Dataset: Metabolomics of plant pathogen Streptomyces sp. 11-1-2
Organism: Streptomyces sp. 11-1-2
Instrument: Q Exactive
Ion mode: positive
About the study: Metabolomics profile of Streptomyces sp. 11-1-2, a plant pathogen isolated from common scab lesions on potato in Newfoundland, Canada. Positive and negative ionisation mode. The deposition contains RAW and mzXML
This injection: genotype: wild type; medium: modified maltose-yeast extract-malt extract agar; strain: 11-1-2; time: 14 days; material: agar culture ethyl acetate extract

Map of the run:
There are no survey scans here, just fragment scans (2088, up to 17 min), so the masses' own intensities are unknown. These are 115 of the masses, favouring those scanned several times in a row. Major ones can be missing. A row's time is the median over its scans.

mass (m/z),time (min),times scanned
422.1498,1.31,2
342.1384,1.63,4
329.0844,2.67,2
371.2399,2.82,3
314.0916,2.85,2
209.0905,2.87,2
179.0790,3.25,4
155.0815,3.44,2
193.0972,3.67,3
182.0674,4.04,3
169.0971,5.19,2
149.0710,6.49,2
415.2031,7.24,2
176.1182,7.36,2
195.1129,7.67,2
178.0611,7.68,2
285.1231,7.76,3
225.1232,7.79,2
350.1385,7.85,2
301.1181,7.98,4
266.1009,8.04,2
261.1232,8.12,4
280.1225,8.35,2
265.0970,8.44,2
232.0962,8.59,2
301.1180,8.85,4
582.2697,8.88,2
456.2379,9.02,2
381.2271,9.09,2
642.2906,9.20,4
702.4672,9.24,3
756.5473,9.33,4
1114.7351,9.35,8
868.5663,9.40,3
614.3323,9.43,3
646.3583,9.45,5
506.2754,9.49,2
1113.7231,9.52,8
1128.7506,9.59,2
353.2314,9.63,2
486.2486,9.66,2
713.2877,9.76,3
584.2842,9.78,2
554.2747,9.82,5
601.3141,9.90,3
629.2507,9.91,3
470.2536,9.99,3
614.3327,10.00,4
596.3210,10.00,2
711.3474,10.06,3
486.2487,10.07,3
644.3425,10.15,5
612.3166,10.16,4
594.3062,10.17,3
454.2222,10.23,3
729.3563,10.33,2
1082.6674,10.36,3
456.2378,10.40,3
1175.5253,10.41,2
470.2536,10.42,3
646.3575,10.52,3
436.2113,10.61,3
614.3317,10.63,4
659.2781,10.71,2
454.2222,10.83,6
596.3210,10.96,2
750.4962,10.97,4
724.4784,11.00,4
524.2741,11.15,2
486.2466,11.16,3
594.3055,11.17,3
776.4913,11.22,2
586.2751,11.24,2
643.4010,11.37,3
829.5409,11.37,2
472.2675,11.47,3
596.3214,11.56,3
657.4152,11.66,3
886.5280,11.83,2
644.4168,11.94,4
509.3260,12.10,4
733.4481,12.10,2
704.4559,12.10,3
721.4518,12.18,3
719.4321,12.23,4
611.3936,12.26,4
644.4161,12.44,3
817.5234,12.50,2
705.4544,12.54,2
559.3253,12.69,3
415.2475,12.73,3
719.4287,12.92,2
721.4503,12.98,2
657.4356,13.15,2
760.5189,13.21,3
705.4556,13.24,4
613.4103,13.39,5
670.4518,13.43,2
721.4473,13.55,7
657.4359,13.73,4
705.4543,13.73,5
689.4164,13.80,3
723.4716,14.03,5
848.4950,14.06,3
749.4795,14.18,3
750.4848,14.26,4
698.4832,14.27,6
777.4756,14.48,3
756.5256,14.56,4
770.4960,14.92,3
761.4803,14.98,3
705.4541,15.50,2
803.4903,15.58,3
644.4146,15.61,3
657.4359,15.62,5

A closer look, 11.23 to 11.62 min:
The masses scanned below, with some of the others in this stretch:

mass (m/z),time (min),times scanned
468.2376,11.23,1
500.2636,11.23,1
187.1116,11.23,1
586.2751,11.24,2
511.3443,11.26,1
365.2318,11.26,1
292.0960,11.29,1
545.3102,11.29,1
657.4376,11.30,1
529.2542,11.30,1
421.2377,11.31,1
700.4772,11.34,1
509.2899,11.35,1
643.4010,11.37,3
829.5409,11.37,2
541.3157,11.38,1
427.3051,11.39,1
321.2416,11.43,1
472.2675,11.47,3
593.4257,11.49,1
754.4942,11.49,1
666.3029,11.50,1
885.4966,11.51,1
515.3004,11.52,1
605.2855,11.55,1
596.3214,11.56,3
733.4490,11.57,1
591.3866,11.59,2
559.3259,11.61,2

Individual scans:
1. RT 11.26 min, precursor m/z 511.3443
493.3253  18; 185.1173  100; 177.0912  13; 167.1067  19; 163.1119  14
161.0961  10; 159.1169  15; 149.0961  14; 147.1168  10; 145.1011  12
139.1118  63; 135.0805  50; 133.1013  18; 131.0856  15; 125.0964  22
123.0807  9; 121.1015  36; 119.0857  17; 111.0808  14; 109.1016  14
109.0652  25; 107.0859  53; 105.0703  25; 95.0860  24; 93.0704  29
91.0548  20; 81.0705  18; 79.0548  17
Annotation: Composition C32H47O5+; not identified further. Estimated probability 1.00.

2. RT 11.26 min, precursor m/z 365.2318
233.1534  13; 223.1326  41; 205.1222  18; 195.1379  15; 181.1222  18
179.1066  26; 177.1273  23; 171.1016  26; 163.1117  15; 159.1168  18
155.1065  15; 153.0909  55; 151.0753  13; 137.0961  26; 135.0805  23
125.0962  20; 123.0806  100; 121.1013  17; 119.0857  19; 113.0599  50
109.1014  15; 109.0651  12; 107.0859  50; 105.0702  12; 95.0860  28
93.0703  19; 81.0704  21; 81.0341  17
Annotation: Composition C21H33O5+; not identified further. Estimated probability 1.00.

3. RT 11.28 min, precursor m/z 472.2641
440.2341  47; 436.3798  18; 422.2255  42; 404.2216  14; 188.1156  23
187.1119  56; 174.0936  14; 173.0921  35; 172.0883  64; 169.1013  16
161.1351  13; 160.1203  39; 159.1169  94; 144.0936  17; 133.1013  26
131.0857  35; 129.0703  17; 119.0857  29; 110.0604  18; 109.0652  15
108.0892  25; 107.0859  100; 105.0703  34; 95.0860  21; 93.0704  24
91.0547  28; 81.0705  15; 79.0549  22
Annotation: Fragments with one fitting formula: 173.0921 C7H13N2O3+, 159.1169 C12H15+, 131.0857 C10H11+, 107.0859 C8H11+, 105.0703 C8H9+.

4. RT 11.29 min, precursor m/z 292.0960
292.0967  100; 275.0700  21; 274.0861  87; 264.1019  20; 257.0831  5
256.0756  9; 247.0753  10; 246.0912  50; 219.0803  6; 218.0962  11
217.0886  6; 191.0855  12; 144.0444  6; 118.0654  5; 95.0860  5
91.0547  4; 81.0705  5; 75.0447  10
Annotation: Peaks explained: 275.0700 C18H11O3+, 274.0861 C18H12NO2+, 264.1019 C17H14NO2+, 246.0912 C17H12NO+, 218.0962 C16H12N+, 191.0855 C15H11+. C18H14NO3+; most likely C18H13NO3 as [M+H]+. No structure assigned. Estimated probability 0.80.

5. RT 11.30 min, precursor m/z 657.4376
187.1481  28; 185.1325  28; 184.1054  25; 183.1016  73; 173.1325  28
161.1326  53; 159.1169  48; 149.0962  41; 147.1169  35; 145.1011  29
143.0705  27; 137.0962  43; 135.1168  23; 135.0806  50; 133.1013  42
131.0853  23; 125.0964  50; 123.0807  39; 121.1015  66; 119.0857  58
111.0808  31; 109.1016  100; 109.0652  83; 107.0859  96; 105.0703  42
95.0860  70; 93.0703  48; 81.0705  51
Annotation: Fragments with one fitting formula: 121.1015 C9H13+, 109.1016 C8H13+, 109.0652 C7H9O+, 107.0859 C8H11+, 95.0860 C7H11+.

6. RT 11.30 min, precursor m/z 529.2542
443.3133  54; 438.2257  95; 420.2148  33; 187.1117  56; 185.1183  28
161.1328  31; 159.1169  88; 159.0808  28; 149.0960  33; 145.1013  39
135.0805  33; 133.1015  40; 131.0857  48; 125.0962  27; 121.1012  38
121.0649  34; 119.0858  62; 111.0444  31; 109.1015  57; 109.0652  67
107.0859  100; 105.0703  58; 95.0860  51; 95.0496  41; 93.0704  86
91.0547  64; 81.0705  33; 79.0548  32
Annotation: C28H37N2O8+; most likely C28H36N2O8 as [M+H]+. No structure assigned. Estimated probability 0.74.

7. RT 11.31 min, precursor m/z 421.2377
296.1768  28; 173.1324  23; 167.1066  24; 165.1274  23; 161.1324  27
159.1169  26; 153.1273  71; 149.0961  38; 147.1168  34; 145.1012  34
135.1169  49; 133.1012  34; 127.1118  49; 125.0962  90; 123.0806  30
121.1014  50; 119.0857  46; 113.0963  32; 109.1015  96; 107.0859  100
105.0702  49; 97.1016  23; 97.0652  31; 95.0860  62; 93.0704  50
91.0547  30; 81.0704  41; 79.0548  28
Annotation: Formula candidates: C27H33O4+, score 0.83. Fragments with one fitting formula: 153.1273 C10H17O+, 125.0962 C8H13O+, 109.1015 C8H13+, 107.0859 C8H11+, 95.0860 C7H11+.

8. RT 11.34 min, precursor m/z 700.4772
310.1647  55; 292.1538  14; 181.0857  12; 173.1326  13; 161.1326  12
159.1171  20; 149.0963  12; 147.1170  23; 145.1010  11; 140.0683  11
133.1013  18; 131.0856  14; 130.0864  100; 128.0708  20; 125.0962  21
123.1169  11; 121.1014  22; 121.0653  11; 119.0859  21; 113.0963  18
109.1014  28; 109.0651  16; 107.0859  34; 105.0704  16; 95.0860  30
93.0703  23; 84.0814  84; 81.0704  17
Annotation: Formula candidates: C41H66NO8+, score 0.65. If right, neutral C41H65NO8, [M+H]+. Fragments with one fitting formula: 130.0864 C6H12NO2+, 109.1014 C8H13+, 107.0859 C8H11+, 95.0860 C7H11+, 84.0814 C5H10N+.

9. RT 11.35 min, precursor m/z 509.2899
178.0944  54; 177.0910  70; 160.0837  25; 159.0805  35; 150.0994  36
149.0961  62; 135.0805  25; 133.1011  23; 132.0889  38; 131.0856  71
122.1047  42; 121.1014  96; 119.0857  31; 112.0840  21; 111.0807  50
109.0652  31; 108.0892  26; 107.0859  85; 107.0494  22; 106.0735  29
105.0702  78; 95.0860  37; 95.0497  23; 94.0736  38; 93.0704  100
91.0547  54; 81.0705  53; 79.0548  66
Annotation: Fragments with one fitting formula: 131.0856 C10H11+, 121.1014 C9H13+, 107.0859 C8H11+, 105.0702 C8H9+, 93.0704 C7H9+.

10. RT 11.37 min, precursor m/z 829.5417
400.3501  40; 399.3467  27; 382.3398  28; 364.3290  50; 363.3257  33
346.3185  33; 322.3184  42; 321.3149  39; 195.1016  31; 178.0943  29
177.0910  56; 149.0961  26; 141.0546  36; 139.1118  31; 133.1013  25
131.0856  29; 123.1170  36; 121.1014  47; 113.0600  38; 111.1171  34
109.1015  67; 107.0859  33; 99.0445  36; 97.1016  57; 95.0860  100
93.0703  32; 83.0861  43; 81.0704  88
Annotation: Fragments with one fitting formula: 121.1014 C9H13+, 109.1015 C8H13+, 97.1016 C7H13+, 95.0860 C7H11+, 81.0704 C6H9+.

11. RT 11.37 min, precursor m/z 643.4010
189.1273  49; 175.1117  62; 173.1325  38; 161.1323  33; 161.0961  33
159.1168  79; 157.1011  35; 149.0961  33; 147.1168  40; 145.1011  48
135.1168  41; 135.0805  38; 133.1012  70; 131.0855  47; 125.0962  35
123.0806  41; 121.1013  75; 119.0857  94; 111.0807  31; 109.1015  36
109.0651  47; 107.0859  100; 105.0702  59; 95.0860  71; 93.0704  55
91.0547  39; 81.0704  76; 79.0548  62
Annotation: Formula candidates: C29H59N2O13+, score 0.18; C41H55O6+, score 0.09. Fragments with one fitting formula: 159.1168 C12H15+, 121.1013 C9H13+, 119.0857 C9H11+, 107.0859 C8H11+, 81.0704 C6H9+.

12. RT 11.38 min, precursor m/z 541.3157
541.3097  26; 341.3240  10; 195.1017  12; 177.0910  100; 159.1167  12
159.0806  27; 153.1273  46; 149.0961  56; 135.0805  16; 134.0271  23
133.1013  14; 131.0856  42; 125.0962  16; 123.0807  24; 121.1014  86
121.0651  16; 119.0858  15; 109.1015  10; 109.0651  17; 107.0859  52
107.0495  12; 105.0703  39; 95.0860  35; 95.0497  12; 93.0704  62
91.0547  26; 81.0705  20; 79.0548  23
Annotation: Assigned ions: 177.0910 C11H13O2+, 121.1014 C9H13+. Tentative composition C32H45O7+. Estimated probability 0.86.

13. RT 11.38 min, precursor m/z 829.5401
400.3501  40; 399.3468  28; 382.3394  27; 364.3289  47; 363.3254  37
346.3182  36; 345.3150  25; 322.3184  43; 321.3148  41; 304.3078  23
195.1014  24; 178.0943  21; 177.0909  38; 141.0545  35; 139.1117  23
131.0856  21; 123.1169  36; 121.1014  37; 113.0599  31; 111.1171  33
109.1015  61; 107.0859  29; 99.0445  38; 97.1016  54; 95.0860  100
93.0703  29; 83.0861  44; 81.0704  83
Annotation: Fragments with one fitting formula: 109.1015 C8H13+, 97.1016 C7H13+, 95.0860 C7H11+, 83.0861 C6H11+, 81.0704 C6H9+.

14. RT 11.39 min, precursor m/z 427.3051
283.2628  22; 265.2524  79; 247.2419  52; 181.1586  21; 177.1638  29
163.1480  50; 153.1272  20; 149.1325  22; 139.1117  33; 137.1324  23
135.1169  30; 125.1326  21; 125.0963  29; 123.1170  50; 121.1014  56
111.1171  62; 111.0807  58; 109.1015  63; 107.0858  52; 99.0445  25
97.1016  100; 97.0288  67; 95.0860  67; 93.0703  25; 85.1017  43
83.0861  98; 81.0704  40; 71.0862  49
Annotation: Tentative composition C24H43O6+. Estimated probability 0.53.

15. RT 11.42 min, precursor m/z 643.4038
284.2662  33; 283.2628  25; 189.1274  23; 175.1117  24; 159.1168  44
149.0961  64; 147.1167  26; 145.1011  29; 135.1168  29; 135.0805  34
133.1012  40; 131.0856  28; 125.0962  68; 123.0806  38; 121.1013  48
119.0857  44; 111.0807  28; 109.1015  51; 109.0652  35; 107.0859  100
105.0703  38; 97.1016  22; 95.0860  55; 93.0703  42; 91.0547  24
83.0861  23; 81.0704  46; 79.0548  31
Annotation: Formula candidates: C34H59O11+, score 0.35. Fragments with one fitting formula: 149.0961 C10H13O+, 125.0962 C8H13O+, 109.1015 C8H13+, 107.0859 C8H11+, 95.0860 C7H11+.

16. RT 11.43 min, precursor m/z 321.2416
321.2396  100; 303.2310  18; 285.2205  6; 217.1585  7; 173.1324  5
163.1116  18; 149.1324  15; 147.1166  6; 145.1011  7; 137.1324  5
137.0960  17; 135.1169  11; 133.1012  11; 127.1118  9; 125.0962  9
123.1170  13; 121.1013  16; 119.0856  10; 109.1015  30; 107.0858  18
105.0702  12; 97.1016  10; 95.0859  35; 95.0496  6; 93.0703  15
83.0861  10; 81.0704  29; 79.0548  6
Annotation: [M+H]+ of C20H32O3. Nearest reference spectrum 6-Oxocativic acid, CC1=CC(=O)C2C(C)(C)CCCC2(C)C1CCC(C)CC(=O)O; the fit is partial, so an isomer is as likely. Could also be CC1=C(CCC(C)CC(=O)O)C2(C)CCCC(C)(C)C2C(=O)C1. Class: Lipids and lipid-like molecules > Prenol lipids.

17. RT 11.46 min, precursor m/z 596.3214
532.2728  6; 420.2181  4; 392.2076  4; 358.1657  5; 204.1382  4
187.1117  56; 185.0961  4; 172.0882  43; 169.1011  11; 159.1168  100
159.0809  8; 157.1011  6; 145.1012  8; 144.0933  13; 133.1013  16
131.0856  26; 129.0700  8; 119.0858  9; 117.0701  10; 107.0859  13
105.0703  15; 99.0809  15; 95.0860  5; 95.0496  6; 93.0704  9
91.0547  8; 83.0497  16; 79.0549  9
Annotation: Formula candidates: C34H46NO8+, score 0.81. Fragments with one fitting formula: 159.1168 C12H15+, 133.1013 C10H13+, 131.0856 C10H11+, 99.0809 C6H11O+, 83.0497 C5H7O+.

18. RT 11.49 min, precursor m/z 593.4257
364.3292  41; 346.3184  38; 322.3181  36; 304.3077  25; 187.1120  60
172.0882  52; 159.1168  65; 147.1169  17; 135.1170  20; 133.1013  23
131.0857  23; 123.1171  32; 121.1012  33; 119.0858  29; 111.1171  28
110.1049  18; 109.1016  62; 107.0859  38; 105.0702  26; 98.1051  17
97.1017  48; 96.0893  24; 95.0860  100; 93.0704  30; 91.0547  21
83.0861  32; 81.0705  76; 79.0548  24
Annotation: Fragments with one fitting formula: 159.1168 C12H15+, 109.1016 C8H13+, 97.1017 C7H13+, 95.0860 C7H11+, 81.0705 C6H9+.

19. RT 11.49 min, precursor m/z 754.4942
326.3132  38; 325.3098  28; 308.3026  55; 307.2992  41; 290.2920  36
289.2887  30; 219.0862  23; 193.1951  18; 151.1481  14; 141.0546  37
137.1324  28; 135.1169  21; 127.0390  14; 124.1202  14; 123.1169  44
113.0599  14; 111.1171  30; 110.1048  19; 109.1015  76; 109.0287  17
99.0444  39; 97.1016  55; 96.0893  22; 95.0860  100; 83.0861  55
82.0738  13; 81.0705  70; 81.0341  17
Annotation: Formula candidates: C37H72NO14+, score 0.51. If right, neutral C37H68O14, [M+NH4]+. Fragments with one fitting formula: 109.1015 C8H13+, 97.1016 C7H13+, 95.0860 C7H11+, 83.0861 C6H11+, 81.0705 C6H9+.

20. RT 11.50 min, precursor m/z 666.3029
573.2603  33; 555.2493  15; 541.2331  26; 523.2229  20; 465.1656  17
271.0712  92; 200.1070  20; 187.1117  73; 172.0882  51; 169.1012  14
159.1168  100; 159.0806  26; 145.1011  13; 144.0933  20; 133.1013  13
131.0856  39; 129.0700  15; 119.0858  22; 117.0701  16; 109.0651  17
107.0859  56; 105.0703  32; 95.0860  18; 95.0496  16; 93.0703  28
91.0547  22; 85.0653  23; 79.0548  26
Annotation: Fragments with one fitting formula: 159.1168 C12H15+, 131.0856 C10H11+, 107.0859 C8H11+, 105.0703 C8H9+, 93.0703 C7H9+.

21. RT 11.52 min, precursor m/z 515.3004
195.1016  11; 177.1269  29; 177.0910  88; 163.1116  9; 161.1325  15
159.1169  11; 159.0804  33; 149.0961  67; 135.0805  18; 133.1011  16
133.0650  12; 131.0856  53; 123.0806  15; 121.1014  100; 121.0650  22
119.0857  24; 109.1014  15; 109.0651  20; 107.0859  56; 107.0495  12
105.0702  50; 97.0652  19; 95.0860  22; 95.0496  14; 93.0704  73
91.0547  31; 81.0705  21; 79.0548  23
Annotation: Assigned ions: 177.0910 C11H13O2+, 149.0961 C10H13O+, 131.0856 C10H11+, 121.1014 C9H13+, 107.0859 C8H11+, 93.0704 C7H9+. C30H43O7+; most likely C30H42O7 as [M+H]+. No structure assigned. Estimated probability 0.71.

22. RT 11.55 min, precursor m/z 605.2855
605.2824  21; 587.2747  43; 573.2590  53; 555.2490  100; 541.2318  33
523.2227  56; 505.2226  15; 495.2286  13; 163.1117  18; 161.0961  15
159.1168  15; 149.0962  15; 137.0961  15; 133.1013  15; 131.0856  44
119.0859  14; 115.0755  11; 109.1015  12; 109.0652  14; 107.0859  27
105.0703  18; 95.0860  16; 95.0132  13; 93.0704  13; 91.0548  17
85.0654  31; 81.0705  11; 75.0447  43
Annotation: Formula candidates: C34H41N2O8+, score 0.74. If right, neutral C34H40N2O8, [M+H]+. Fragments with one fitting formula: 163.1117 C11H15O+, 131.0856 C10H11+, 107.0859 C8H11+, 85.0654 C5H9O+, 75.0447 C3H7O2+.

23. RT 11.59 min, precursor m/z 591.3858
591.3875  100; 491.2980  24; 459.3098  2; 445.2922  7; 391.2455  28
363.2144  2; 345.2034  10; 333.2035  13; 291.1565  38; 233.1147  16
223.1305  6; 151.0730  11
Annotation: C32H56NaO8+; most likely C32H56O8 as [M+Na]+. No structure assigned. Estimated probability 0.98.

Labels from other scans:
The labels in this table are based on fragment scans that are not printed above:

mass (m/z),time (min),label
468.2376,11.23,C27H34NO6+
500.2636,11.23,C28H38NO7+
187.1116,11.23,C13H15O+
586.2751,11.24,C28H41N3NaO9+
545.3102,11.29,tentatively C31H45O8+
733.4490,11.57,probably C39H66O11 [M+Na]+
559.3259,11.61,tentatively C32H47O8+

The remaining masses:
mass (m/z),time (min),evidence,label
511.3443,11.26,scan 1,C32H47O5+
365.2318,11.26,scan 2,C21H33O5+
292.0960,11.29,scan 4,probably C18H13NO3 [M+H]+
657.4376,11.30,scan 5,unknown
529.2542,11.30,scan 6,probably C28H36N2O8 [M+H]+
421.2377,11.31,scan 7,unknown
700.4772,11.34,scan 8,unknown
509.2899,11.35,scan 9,unknown
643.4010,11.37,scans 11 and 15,unknown
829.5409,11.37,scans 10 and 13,unknown
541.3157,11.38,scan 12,tentatively C32H45O7+
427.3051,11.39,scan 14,tentatively C24H43O6+
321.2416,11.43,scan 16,"tentatively 6-Oxocativic acid or an isomer, C20H32O3 [M+H]+"
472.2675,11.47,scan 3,unknown
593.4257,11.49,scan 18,unknown
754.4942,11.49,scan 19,unknown
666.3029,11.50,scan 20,unknown
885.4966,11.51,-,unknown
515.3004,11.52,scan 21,probably C30H42O7 [M+H]+
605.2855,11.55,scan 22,unknown
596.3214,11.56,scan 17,unknown
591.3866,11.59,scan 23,probably C32H56O8 [M+Na]+